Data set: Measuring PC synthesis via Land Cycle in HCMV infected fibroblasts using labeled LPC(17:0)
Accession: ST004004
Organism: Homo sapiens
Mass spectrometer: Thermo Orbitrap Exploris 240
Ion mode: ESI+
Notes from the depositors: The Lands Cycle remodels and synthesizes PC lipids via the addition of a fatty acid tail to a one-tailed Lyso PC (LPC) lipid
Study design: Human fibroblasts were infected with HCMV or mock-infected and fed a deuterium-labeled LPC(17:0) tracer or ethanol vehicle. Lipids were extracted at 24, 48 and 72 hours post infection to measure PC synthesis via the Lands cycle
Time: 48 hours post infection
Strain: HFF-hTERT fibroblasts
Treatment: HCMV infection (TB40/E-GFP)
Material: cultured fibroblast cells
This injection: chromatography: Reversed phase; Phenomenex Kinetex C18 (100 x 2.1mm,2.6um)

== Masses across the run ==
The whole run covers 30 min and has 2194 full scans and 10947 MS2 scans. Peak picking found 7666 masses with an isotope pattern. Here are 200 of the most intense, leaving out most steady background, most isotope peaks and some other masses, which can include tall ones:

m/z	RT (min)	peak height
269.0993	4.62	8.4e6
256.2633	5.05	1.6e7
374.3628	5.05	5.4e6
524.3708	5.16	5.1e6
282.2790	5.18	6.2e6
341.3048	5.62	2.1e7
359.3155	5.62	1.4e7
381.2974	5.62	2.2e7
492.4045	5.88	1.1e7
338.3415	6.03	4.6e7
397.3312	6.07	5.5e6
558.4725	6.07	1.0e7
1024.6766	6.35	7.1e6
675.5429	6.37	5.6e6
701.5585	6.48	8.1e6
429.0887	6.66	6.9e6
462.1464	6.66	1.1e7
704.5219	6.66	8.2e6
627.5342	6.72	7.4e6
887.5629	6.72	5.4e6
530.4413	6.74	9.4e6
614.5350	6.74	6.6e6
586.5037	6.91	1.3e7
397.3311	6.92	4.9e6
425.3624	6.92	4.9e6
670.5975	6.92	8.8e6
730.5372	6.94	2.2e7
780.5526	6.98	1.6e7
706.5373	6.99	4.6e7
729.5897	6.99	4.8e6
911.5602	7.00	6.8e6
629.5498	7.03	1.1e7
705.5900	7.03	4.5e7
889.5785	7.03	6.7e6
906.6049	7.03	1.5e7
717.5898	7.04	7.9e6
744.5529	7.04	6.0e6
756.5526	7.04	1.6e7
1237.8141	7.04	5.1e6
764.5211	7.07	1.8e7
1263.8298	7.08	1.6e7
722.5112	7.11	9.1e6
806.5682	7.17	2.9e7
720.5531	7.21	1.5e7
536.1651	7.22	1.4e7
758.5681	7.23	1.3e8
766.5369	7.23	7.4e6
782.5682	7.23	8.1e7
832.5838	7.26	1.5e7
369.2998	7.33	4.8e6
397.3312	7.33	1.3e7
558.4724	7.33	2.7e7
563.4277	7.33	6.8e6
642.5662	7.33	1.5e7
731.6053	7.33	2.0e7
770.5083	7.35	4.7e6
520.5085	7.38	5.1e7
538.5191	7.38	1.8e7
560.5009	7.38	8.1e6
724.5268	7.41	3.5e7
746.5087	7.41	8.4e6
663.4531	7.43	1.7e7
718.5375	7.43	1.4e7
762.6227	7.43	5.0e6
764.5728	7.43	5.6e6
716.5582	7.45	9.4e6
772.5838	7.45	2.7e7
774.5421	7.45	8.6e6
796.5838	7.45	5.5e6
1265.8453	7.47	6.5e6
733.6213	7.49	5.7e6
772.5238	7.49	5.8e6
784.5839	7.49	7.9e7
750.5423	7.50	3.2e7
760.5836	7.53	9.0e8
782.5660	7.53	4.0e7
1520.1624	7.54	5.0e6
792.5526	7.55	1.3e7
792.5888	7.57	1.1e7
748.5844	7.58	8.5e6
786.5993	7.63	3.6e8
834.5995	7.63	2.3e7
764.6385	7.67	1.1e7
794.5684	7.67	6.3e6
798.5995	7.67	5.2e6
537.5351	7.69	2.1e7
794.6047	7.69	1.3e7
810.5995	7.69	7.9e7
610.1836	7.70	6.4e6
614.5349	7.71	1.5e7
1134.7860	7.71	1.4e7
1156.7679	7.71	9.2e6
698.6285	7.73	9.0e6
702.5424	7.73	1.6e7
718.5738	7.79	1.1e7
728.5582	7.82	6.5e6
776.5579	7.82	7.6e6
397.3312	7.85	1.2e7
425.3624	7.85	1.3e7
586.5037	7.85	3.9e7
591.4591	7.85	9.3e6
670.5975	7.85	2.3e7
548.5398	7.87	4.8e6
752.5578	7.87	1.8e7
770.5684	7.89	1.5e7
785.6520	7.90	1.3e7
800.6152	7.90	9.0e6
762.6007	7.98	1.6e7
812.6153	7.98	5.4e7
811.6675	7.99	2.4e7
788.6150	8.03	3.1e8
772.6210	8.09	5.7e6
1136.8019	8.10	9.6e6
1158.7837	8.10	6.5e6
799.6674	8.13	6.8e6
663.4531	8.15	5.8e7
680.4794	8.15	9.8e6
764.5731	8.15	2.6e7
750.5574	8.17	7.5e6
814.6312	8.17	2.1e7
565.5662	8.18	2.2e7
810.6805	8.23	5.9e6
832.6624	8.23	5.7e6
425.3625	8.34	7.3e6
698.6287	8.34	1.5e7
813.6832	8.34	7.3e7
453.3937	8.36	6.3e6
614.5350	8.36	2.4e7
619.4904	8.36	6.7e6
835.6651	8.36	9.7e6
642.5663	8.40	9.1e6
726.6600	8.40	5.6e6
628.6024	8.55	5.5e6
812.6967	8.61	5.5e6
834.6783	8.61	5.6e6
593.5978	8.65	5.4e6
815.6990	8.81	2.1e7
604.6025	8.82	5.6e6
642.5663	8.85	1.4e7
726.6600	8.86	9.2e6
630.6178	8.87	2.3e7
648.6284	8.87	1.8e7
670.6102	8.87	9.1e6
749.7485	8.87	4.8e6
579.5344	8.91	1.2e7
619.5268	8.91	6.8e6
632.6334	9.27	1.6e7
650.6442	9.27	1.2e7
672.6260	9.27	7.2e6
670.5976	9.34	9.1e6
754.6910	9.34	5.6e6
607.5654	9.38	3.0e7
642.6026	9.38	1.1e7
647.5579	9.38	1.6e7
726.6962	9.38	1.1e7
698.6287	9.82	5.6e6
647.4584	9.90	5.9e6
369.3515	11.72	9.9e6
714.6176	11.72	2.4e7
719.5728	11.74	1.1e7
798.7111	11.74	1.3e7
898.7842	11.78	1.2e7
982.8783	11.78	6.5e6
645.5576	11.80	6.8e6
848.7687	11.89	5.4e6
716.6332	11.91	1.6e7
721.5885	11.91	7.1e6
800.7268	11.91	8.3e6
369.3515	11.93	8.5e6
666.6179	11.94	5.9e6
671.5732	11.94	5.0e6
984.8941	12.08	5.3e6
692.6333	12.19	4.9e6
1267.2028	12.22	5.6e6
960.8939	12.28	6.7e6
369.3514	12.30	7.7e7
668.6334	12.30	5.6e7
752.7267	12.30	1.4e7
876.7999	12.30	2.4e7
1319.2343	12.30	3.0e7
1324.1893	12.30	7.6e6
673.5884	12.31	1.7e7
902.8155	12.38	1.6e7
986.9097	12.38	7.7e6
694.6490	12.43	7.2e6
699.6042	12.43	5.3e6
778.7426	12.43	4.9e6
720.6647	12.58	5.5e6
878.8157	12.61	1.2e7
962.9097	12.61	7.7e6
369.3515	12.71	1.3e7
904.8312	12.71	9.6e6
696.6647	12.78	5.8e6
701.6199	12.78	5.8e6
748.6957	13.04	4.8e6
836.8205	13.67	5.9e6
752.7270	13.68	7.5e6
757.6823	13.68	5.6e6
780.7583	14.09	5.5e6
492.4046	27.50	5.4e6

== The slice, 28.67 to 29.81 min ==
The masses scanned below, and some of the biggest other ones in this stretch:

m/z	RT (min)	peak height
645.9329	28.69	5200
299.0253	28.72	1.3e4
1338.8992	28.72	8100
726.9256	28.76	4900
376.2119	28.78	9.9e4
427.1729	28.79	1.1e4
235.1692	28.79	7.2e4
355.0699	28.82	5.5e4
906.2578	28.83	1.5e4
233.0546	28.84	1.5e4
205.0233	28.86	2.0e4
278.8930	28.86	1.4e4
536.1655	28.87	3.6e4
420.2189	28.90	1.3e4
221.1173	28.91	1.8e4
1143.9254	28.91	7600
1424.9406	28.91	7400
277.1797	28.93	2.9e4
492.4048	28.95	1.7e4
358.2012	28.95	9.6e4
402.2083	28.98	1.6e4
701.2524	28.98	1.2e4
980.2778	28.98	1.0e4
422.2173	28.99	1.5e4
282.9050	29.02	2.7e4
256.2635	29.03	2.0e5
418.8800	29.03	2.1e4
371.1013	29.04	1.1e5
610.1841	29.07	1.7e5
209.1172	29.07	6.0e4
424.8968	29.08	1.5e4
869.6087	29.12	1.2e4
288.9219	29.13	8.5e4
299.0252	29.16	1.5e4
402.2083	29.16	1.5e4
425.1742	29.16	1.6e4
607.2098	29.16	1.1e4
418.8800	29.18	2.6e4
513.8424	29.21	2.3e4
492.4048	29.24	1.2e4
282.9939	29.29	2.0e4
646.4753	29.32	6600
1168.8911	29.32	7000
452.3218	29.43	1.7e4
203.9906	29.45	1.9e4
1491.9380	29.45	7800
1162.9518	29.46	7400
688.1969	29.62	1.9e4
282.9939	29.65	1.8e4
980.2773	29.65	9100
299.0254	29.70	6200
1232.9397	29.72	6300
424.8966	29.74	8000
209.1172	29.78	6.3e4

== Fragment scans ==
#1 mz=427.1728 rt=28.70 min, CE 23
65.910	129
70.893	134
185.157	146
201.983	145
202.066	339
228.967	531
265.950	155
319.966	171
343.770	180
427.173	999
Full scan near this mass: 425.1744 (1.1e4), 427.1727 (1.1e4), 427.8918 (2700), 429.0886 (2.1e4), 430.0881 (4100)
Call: Tentative composition C22H28NaO7+. This ion alone may not settle the call. Some main peaks are unassigned, so the spectrum may be mixed.

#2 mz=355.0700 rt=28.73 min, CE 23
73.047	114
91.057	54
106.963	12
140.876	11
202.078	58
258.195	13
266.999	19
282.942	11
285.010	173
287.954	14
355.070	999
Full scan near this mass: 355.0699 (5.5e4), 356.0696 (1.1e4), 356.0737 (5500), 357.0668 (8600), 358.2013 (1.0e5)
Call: Likely siloxane background ion. Estimated probability 0.95.

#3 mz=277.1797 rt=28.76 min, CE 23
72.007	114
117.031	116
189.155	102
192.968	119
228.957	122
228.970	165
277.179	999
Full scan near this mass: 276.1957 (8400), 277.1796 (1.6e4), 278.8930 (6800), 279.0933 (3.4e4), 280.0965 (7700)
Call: Tentative composition C17H25O3+. This scan alone may not settle the call.

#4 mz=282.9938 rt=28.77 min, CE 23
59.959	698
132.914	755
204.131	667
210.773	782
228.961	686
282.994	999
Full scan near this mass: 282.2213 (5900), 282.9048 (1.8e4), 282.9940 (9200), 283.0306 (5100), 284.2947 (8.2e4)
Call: Likely inorganic or metal-containing ion. Estimated probability 0.65. The spectrum may be mixed.

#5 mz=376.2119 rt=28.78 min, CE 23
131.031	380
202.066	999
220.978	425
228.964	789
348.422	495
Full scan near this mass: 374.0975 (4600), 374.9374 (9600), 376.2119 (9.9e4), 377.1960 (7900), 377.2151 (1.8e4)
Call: Tentative composition C21H30NO5+. This scan alone may not settle the call. Some main peaks are unassigned, so the spectrum may be mixed.

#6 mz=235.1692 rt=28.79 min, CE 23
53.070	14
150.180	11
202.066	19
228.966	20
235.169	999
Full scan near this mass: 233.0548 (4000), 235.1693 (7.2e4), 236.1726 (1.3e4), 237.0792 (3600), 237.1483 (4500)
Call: Ion formula C15H23O2+; adduct and structure open. This scan alone may not settle the call.

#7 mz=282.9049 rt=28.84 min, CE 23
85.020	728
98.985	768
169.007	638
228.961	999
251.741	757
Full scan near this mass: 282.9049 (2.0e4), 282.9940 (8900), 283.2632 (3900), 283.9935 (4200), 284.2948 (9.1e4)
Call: Likely inorganic or metal-containing ion. Estimated probability 0.65. The spectrum may be mixed.

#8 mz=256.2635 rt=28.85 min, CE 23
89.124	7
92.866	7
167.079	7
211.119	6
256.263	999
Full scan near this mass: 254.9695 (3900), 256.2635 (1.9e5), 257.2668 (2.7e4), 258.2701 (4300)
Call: Tentative composition C16H34NO+.

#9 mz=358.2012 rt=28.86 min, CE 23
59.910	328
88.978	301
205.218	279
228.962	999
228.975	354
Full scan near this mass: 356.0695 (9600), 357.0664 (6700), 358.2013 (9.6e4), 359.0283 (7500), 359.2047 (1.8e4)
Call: Tentative composition C21H28NO4+. This scan alone may not settle the call. Some main peaks are unassigned, so the spectrum may be mixed.

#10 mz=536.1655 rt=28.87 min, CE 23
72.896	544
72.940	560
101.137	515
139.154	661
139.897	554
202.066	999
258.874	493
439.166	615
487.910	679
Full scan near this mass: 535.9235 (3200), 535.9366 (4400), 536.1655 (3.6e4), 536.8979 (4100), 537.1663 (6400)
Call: Likely siloxane background ion. This scan alone may not settle the call. Estimated probability 0.93.

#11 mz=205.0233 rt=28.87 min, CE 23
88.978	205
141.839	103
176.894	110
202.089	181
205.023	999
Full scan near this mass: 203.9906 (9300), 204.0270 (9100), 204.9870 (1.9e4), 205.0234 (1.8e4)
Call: Likely inorganic or metal-containing ion. Estimated probability 0.80. The spectrum may be mixed.

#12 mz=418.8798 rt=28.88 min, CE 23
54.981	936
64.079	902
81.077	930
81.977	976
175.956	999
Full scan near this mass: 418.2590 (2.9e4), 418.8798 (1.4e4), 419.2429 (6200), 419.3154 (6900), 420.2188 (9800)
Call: Likely inorganic or metal-containing ion. Estimated probability 0.65. The spectrum may be mixed.

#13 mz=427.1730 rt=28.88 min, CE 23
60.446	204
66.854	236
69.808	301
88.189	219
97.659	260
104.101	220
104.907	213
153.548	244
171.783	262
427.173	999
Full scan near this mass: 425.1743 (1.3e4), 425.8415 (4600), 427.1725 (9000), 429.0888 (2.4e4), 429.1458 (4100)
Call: Tentative composition C22H28NaO7+. This ion alone may not settle the call. Some main peaks are unassigned, so the spectrum may be mixed.

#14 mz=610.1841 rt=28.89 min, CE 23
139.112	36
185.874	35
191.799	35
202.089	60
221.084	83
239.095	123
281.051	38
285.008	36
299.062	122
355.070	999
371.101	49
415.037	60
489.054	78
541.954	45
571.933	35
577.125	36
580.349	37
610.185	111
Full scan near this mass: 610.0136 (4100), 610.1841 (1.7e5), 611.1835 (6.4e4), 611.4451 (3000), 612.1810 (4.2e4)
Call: Likely siloxane background ion. Estimated probability 0.95.

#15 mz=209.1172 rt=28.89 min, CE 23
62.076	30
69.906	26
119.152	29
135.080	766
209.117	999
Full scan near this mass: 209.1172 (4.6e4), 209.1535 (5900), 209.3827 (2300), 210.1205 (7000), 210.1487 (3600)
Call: Ion formula C12H17O3+; adduct and structure open. Estimated probability 0.95.
Annotated peaks:
- 209.117 = C12H17O3+ (precursor)
- 135.080 = C9H11O+ (C3H6O2 lost)
Candidates for C12H16O3 [M+H]+, with the chance of each:
- ethyl 2-(4-methoxyphenyl)propanoate, CCOC(=O)C(C)c1ccc(OC)cc1: 0.15
- none of these: 0.85

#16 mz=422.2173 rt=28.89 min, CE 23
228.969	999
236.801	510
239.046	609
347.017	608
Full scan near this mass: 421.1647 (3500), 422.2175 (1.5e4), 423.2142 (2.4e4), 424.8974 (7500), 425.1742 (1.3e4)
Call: Tentative composition C22H32NO7+. This scan alone may not settle the call. Some main peaks are unassigned, so the spectrum may be mixed.

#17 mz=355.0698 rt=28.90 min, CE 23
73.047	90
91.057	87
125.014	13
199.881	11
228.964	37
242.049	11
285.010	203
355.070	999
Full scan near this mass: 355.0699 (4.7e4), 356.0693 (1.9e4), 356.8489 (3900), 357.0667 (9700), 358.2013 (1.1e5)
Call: Likely siloxane background ion. Estimated probability 0.95.

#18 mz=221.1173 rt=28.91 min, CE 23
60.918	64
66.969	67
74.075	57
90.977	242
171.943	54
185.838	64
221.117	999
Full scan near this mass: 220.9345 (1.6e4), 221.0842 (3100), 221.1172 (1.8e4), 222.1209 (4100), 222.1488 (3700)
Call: Tentative composition C13H17O3+. May be an in-source fragment. The spectrum may be mixed.

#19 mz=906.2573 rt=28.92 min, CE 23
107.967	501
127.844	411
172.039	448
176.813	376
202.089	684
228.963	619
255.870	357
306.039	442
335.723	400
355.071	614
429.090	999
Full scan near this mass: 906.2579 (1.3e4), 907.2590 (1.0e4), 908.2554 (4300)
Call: Likely siloxane background ion. This scan alone may not settle the call. Estimated probability 0.93.

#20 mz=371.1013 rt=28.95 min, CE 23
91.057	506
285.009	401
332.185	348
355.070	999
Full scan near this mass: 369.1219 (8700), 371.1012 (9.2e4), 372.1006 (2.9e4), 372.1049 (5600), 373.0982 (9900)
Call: Likely siloxane background ion. This scan alone may not settle the call. Estimated probability 0.93.

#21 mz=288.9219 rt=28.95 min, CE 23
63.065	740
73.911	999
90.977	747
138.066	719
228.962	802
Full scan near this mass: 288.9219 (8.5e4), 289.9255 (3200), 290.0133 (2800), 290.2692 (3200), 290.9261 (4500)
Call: Likely inorganic or metal-containing ion. Estimated probability 0.65.

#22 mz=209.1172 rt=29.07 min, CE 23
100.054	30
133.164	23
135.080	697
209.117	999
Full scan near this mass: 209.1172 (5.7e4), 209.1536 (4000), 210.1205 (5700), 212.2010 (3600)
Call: Ion formula C12H17O3+; adduct and structure open. Estimated probability 0.98.
Annotated peaks:
- 209.117 = C12H17O3+ (precursor)
- 135.080 = C9H11O+ (C3H6O2 lost)

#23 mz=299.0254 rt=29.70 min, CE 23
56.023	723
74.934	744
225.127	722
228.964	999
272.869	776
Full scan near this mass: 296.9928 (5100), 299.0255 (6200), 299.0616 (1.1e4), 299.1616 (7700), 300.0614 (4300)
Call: Likely inorganic or metal-containing ion. Estimated probability 0.65. The spectrum may be mixed.

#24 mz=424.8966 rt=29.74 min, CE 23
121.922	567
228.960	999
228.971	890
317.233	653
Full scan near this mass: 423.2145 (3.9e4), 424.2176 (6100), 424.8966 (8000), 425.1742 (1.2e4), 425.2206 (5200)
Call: Likely inorganic or metal-containing ion. Estimated probability 0.65. The spectrum may be mixed.

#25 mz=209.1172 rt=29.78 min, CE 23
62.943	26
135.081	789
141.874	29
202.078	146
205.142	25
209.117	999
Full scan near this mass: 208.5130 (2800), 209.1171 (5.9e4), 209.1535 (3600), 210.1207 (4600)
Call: Ion formula C12H17O3+; adduct and structure open. Estimated probability 0.93.
Annotated peaks:
- 209.117 = C12H17O3+ (precursor)
- 135.081 = C9H11O+ (C3H6O2 lost)
Candidates for C12H16O3 [M+H]+, with the chance of each:
- ethyl 2-(4-methoxyphenyl)propanoate, CCOC(=O)C(C)c1ccc(OC)cc1: 0.10
- none of these: 0.90

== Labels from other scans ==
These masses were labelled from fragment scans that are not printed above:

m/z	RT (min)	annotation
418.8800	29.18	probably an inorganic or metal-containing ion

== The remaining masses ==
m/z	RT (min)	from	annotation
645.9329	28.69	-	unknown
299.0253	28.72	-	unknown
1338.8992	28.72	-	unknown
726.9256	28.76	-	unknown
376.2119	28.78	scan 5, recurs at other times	tentatively C21H30NO5+ (the spectrum may be mixed) (perhaps background, or a peak's tail)
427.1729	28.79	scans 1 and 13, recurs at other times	tentatively C22H28NaO7+ (the spectrum may be mixed) (perhaps background, or a peak's tail)
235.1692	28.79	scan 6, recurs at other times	probably C15H23O2+ (perhaps background, or a peak's tail)
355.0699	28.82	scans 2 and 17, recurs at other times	probably a siloxane background ion (perhaps background, or a peak's tail)
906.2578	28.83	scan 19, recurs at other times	probably a siloxane background ion (perhaps background, or a peak's tail)
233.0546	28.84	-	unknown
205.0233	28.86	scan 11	probably an inorganic or metal-containing ion
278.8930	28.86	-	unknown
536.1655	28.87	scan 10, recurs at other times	probably a siloxane background ion (perhaps background, or a peak's tail)
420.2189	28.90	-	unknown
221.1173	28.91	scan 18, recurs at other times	tentatively C13H17O3+ (the spectrum may be mixed) (perhaps background, or a peak's tail)
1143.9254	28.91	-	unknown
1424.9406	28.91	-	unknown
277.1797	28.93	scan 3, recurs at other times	tentatively C17H25O3+ (perhaps background, or a peak's tail)
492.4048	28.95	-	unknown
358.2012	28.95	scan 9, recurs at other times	tentatively C21H28NO4+ (the spectrum may be mixed) (perhaps background, or a peak's tail)
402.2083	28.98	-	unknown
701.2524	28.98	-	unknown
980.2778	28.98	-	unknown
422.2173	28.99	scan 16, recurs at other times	tentatively C22H32NO7+ (the spectrum may be mixed) (perhaps background, or a peak's tail)
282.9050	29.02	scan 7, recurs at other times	probably an inorganic or metal-containing ion (perhaps background, or a peak's tail)
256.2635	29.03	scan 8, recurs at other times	tentatively C16H34NO+ (perhaps background, or a peak's tail)
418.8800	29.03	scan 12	probably an inorganic or metal-containing ion
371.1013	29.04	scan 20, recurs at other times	probably a siloxane background ion (perhaps background, or a peak's tail)
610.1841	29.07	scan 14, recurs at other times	probably a siloxane background ion (perhaps background, or a peak's tail)
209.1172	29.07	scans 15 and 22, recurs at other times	C12H17O3+ (perhaps background, or a peak's tail)
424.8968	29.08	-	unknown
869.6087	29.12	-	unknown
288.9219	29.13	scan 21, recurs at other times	probably an inorganic or metal-containing ion (perhaps background, or a peak's tail)
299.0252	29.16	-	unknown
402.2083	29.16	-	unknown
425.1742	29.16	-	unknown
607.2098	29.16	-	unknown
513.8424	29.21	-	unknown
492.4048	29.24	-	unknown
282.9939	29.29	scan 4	probably an inorganic or metal-containing ion
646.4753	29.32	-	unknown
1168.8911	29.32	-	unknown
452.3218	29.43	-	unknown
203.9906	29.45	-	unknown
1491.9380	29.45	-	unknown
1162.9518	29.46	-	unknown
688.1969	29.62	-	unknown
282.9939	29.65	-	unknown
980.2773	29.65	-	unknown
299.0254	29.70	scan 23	probably an inorganic or metal-containing ion
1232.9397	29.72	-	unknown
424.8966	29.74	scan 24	probably an inorganic or metal-containing ion
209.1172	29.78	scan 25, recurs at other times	C12H17O3+ (perhaps background, or a peak's tail)